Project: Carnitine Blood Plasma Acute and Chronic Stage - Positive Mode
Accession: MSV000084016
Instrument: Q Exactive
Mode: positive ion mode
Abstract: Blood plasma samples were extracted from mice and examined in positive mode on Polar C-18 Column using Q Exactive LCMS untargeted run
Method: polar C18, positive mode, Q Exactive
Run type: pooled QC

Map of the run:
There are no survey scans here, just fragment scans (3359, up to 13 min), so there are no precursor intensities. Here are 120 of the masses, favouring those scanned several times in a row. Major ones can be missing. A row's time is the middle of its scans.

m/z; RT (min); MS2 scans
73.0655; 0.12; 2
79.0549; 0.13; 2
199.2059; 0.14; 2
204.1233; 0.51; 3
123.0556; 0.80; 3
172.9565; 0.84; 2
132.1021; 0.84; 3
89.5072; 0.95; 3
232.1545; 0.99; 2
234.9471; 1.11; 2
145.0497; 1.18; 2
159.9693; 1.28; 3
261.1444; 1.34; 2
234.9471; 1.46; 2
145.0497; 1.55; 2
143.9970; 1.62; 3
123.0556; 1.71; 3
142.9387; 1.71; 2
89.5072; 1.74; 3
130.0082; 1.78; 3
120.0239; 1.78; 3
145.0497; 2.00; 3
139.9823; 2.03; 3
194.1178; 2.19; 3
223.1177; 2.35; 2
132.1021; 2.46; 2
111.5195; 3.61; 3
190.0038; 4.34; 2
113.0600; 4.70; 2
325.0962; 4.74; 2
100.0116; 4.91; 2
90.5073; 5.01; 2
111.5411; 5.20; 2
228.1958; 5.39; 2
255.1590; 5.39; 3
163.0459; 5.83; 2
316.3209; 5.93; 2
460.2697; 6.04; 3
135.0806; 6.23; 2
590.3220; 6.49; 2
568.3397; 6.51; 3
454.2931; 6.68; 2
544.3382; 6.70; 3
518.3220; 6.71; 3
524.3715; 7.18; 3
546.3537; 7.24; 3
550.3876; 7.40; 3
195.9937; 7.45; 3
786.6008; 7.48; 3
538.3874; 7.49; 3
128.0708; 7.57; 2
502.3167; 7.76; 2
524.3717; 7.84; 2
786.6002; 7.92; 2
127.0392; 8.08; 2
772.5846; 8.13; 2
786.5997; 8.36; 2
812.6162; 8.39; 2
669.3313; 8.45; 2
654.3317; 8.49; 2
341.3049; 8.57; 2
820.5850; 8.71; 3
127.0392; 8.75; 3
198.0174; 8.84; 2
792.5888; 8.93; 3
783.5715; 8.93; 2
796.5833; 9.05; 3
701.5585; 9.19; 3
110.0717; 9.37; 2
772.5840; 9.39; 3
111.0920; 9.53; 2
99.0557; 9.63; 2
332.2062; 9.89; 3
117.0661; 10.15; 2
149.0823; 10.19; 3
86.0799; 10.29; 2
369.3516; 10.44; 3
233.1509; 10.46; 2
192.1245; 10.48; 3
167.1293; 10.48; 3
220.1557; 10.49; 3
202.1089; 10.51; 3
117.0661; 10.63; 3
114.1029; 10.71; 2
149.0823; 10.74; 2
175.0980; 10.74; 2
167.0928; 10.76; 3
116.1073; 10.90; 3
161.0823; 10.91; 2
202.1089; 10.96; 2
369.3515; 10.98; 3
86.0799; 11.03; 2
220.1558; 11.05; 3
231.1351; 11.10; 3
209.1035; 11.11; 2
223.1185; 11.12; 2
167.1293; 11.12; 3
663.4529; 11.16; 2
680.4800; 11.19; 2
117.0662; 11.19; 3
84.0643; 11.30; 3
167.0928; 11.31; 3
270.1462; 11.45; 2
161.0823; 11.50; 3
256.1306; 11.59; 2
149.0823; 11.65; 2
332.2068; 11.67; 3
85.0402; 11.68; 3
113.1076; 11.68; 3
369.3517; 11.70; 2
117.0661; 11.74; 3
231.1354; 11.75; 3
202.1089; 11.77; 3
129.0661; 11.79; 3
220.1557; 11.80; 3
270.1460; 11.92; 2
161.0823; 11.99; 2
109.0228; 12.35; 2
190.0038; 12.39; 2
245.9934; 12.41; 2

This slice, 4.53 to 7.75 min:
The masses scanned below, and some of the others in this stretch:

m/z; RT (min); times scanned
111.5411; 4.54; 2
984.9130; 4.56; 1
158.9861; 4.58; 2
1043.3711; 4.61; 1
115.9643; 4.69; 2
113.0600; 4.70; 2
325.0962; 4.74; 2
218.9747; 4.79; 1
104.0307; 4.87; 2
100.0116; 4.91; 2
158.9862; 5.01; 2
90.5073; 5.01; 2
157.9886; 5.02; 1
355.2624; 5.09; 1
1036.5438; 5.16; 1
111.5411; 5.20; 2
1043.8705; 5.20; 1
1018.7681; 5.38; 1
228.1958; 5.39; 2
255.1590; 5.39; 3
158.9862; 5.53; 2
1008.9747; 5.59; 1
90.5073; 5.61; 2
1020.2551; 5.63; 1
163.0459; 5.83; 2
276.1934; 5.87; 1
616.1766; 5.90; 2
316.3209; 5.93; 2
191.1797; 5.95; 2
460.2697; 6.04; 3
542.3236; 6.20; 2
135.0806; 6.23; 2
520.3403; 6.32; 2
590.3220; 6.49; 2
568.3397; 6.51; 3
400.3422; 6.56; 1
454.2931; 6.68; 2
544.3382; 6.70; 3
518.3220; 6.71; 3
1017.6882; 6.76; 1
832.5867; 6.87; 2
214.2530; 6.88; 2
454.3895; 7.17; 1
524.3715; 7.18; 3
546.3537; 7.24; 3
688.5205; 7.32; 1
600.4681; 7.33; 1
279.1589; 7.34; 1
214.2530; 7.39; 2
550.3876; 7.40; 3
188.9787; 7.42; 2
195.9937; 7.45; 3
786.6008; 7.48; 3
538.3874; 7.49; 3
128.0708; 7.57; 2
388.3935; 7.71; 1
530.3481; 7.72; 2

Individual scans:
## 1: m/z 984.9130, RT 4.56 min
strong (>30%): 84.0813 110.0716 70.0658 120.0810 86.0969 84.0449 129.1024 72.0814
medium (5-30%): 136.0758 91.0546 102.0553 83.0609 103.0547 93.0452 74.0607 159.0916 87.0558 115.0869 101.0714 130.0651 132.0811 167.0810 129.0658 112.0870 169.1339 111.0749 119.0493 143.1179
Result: Low-mass fragments fit 159.0916 C10H11N2+, 132.0811 C9H10N+, 130.0651 C9H8N+, 129.0658 C5H9N2O2+, 120.0810 C8H10N+, 115.0869 C5H11N2O+, 112.0870 C5H10N3+, 110.0716 C5H8N3+, 103.0547 C8H7+, 102.0553 C4H8NO2+, 101.0714 C4H9N2O+, 93.0452 C5H5N2+, 91.0546 C7H7+, 87.0558 C3H7N2O+, 86.0969 C5H12N+, 84.0813 C5H10N+, 84.0449 C4H6NO+, 83.0609 C4H7N2+, 74.0607 C3H8NO+, 72.0814 C4H10N+, 70.0658 C4H8N+. Formula: undetermined. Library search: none.

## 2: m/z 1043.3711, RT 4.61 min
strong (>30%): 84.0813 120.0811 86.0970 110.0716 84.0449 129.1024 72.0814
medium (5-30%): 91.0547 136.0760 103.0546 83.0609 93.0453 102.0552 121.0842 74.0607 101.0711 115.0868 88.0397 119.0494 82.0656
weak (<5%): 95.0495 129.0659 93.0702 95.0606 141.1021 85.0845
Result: Low-mass fragments fit 120.0811 C8H10N+, 115.0868 C5H11N2O+, 110.0716 C5H8N3+, 103.0546 C8H7+, 102.0552 C4H8NO2+, 101.0711 C4H9N2O+, 93.0453 C5H5N2+, 91.0547 C7H7+, 88.0397 C3H6NO2+, 86.0970 C5H12N+, 84.0813 C5H10N+, 84.0449 C4H6NO+, 83.0609 C4H7N2+, 82.0656 C5H8N+, 74.0607 C3H8NO+, 72.0814 C4H10N+. Formula: undetermined. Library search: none.

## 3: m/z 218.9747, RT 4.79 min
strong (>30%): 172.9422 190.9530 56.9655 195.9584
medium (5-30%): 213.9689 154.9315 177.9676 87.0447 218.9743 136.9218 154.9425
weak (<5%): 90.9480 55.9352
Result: Likely inorganic or metal-containing ion. Confidence 0.80.

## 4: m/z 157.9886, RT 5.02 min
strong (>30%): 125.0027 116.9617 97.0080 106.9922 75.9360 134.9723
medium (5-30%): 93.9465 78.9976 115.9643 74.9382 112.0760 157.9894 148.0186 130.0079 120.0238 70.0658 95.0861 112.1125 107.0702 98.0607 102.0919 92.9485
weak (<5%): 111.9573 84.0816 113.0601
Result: Probably not a sample metabolite as such: calcium adduct ion, CaC5H5NONa+. Confidence 0.66.

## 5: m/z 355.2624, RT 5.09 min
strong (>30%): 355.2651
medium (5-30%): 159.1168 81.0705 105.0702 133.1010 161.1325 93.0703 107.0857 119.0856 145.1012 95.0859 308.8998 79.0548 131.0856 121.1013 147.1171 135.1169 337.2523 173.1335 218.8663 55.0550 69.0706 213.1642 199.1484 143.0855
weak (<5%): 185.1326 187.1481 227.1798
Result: The ion is C24H35O2+. Confidence 1.00. Likely class: Steroids and steroid derivatives.
Annotated peaks:
  355.2651 C24H35O2+ (precursor)
  337.2523 C24H33O+ (loss of H2O)
  227.1798 C17H23+
  213.1642 C16H21+
  199.1484 C15H19+
  187.1481 C14H19+
  185.1326 C14H17+
  173.1335 C13H17+
  161.1325 C12H17+
  159.1168 C12H15+
  147.1171 C11H15+
  145.1012 C11H13+
  143.0855 C11H11+
  135.1169 C10H15+
  133.1010 C10H13+
  131.0856 C10H11+
  121.1013 C9H13+
  119.0856 C9H11+
  107.0857 C8H11+
  105.0702 C8H9+
  95.0859 C7H11+
  93.0703 C7H9+
  81.0705 C6H9+
  79.0548 C6H7+
  69.0706 C5H9+
  55.0550 C4H7+

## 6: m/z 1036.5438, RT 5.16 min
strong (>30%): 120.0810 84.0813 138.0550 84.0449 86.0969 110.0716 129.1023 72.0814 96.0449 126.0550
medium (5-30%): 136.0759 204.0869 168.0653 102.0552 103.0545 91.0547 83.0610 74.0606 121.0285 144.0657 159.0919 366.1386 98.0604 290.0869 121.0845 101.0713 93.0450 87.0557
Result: Low-mass fragments fit 159.0919 C10H11N2+, 144.0657 C6H10NO3+, 120.0810 C8H10N+, 110.0716 C5H8N3+, 103.0545 C8H7+, 102.0552 C4H8NO2+, 101.0713 C4H9N2O+, 98.0604 C5H8NO+, 96.0449 C5H6NO+, 93.0450 C5H5N2+, 91.0547 C7H7+, 87.0557 C3H7N2O+, 86.0969 C5H12N+, 84.0813 C5H10N+, 84.0449 C4H6NO+, 83.0610 C4H7N2+, 74.0606 C3H8NO+, 72.0814 C4H10N+. Formula: undetermined. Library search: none.

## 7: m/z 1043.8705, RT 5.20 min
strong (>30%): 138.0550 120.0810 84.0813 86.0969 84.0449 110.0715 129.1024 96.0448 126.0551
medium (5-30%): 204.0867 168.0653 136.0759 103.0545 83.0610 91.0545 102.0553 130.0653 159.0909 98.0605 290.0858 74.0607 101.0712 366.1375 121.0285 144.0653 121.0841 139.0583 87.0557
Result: Low-mass fragments fit 144.0653 C6H10NO3+, 130.0653 C9H8N+, 120.0810 C8H10N+, 110.0715 C5H8N3+, 103.0545 C8H7+, 102.0553 C4H8NO2+, 101.0712 C4H9N2O+, 98.0605 C5H8NO+, 96.0448 C5H6NO+, 91.0545 C7H7+, 87.0557 C3H7N2O+, 86.0969 C5H12N+, 84.0813 C5H10N+, 84.0449 C4H6NO+, 83.0610 C4H7N2+, 74.0607 C3H8NO+. Formula: undetermined. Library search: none.

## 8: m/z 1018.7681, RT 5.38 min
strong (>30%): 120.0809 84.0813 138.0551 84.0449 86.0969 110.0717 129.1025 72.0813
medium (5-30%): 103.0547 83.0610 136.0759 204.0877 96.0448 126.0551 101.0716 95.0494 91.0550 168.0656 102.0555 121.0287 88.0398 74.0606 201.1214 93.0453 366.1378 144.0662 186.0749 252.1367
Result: Low-mass fragments fit 144.0662 C6H10NO3+, 120.0809 C8H10N+, 103.0547 C8H7+, 102.0555 C4H8NO2+, 101.0716 C4H9N2O+, 96.0448 C5H6NO+, 95.0494 C6H7O+, 93.0453 C5H5N2+, 91.0550 C7H7+, 88.0398 C3H6NO2+, 86.0969 C5H12N+, 84.0813 C5H10N+, 84.0449 C4H6NO+, 83.0610 C4H7N2+, 74.0606 C3H8NO+, 72.0813 C4H10N+. Formula: undetermined. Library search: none.

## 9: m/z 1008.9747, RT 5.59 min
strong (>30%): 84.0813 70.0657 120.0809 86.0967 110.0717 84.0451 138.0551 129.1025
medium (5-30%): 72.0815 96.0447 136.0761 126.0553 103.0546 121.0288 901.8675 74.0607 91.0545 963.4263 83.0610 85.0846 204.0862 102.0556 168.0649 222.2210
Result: Low-mass fragments fit 136.0761 C8H10NO+, 126.0553 C6H8NO2+, 120.0809 C8H10N+, 103.0546 C8H7+, 102.0556 C4H8NO2+, 96.0447 C5H6NO+, 91.0545 C7H7+, 86.0967 C5H12N+, 84.0813 C5H10N+, 84.0451 C4H6NO+, 83.0610 C4H7N2+, 74.0607 C3H8NO+, 72.0815 C4H10N+, 70.0657 C4H8N+. Formula: undetermined. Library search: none.

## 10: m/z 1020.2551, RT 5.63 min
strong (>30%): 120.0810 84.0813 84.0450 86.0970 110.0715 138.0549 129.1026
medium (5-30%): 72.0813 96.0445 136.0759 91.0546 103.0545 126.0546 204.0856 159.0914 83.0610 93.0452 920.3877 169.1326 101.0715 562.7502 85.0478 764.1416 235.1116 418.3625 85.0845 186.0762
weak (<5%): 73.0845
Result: Low-mass fragments fit 159.0914 C10H11N2+, 129.1026 C6H13N2O+, 120.0810 C8H10N+, 110.0715 C5H8N3+, 103.0545 C8H7+, 101.0715 C4H9N2O+, 93.0452 C5H5N2+, 91.0546 C7H7+, 86.0970 C5H12N+, 84.0813 C5H10N+, 84.0450 C4H6NO+, 83.0610 C4H7N2+, 72.0813 C4H10N+. Formula: undetermined. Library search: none.

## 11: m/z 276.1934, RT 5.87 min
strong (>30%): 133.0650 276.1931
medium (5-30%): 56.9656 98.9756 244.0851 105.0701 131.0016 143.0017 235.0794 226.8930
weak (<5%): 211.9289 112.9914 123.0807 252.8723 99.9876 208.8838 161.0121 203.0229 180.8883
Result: The ion is C15H27NNaO2+. This ion alone may not settle the call. Confidence 0.97.
Annotated peaks:
  276.1931 C15H27NNaO2+ (precursor)
  133.0650 C9H9O+
  105.0701 C8H9+

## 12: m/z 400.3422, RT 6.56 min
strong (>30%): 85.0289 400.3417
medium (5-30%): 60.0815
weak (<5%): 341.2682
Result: The ion is C23H46NO4+. Confidence 1.00. Likely class: Fatty Acyls.
Annotated peaks:
  400.3417 C23H46NO4+ (precursor)
  341.2682 C20H37O4+ (loss of C3H9N)
  85.0289 C4H5O2+
  60.0815 C3H10N+

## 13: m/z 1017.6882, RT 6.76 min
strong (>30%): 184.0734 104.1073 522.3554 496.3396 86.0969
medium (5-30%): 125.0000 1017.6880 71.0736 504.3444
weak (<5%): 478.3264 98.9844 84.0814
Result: Low-mass fragments fit 104.1073 C5H14NO+, 86.0969 C5H12N+. Formula: undetermined. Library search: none.

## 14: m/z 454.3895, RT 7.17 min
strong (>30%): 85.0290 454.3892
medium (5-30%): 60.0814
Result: The ion is C27H52NO4+. Confidence 1.00. Likely class: Fatty Acyls.
Annotated peaks:
  454.3892 C27H52NO4+ (precursor)
  85.0290 C4H5O2+
  60.0814 C3H10N+

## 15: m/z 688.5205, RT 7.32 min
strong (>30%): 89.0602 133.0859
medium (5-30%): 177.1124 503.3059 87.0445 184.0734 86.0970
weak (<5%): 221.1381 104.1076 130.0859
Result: Best ion formula, uncertain: C34H74NO12+. Confidence 0.89. Likely class: Organooxygen compounds.
Annotated peaks:
  503.3059 C22H47O12+
  221.1381 C10H21O5+
  177.1124 C8H17O4+
  133.0859 C6H13O3+
  89.0602 C4H9O2+
  87.0445 C4H7O2+

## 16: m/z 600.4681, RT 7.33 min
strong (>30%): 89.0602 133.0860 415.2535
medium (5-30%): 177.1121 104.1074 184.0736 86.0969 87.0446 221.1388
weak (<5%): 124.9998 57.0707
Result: The ion is C30H66NO10+. Confidence 1.00. Likely class: Organooxygen compounds.
Annotated peaks:
  415.2535 C18H39O10+
  221.1388 C10H21O5+
  177.1121 C8H17O4+
  133.0860 C6H13O3+
  89.0602 C4H9O2+
  87.0446 C4H7O2+

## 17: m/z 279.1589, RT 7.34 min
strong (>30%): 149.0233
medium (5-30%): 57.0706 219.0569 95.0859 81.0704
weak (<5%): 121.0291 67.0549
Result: [M+H]+ of C16H22O4. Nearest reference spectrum Dibutyl phthalate, CCCCOC(=O)c1ccccc1C(=O)OCCCC; the fit is partial, so an isomer is as likely. The spectrum does not separate it from O=C1CCC2(CC1)OOC1(O2)C2CC3CC(C2)CC1C3.
Annotated peaks:
  149.0233 C8H5O3+
  121.0291 C7H5O2+
  95.0859 C7H11+
  81.0704 C6H9+
  67.0549 C5H7+
  57.0706 C4H9+

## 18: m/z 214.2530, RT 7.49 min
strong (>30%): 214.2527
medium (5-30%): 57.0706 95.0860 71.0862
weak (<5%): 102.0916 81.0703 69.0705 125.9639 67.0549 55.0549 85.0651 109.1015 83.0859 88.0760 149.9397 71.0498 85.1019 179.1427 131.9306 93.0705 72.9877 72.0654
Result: The ion is C14H32N+. Confidence 1.00.
Annotated peaks:
  214.2527 C14H32N+ (precursor)
  85.1019 C6H13+
  83.0859 C6H11+
  71.0862 C5H11+
  69.0705 C5H9+
  57.0706 C4H9+
  55.0549 C4H7+

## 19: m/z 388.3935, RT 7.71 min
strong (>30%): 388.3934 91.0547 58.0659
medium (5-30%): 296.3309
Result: The ion is C27H50N+. Confidence 1.00.
Annotated peaks:
  388.3934 C27H50N+ (precursor)
  296.3309 C20H42N+ (loss of C7H8)
  91.0547 C7H7+
  58.0659 C3H8N+

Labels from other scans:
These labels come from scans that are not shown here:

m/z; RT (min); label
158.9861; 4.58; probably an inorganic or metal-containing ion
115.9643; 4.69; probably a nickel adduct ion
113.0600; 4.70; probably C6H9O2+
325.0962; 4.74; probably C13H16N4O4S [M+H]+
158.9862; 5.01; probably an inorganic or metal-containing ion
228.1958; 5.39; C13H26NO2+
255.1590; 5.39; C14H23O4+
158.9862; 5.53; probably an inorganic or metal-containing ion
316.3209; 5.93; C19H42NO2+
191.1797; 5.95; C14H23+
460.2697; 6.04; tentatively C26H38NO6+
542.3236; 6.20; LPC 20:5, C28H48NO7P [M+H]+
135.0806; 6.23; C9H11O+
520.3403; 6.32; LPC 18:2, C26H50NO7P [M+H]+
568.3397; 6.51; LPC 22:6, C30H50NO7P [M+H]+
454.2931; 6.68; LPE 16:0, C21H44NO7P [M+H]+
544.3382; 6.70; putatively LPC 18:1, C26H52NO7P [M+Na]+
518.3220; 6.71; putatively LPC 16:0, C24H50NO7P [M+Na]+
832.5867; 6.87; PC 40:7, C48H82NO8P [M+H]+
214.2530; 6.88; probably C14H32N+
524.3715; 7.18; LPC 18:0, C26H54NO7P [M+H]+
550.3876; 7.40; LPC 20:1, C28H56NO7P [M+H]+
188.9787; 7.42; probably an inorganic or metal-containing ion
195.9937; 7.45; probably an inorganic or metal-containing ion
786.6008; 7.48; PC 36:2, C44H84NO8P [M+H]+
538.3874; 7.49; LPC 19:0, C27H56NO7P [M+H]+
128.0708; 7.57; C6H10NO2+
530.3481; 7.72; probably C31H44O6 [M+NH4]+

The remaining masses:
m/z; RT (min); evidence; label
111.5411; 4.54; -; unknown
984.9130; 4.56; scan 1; unknown
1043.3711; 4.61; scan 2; unknown
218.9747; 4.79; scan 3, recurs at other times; probably an inorganic or metal-containing ion (perhaps background, or a peak's tail)
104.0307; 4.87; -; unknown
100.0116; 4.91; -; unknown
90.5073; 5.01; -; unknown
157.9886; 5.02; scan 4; probably a calcium adduct ion
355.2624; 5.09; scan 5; C24H35O2+
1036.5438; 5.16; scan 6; unknown
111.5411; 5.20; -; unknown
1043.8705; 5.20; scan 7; unknown
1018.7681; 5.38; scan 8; unknown
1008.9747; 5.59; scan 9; unknown
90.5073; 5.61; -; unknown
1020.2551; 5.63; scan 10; unknown
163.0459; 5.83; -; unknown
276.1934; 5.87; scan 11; probably C15H27NNaO2+
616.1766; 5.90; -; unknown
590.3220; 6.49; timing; probably [M+Na]+ of the molecule that gives 568.3397 (LPC 22:6)
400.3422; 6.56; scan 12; C23H46NO4+
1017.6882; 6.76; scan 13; unknown
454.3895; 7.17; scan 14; C27H52NO4+
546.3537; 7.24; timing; probably [M+Na]+ of the molecule that gives 524.3715 (LPC 18:0)
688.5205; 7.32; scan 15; tentatively C34H74NO12+, in a PEG-type series, so probably a contaminant
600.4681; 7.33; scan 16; C30H66NO10+, in a PEG-type series, so probably a contaminant
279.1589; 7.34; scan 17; tentatively Dibutyl phthalate or an isomer, C16H22O4 [M+H]+, usually a lab contaminant
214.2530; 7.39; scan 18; C14H32N+
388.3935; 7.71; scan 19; C27H50N+

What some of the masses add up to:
- At 6.51 min, 2 masses probably come from one molecule, LPC 22:6 (C30H50NO7P): 568.3397 [M+H]+ and 590.3220 [M+Na]+.
- At 7.18 min, 2 masses probably come from one molecule, LPC 18:0 (C26H54NO7P): 524.3715 [M+H]+ and 546.3537 [M+Na]+.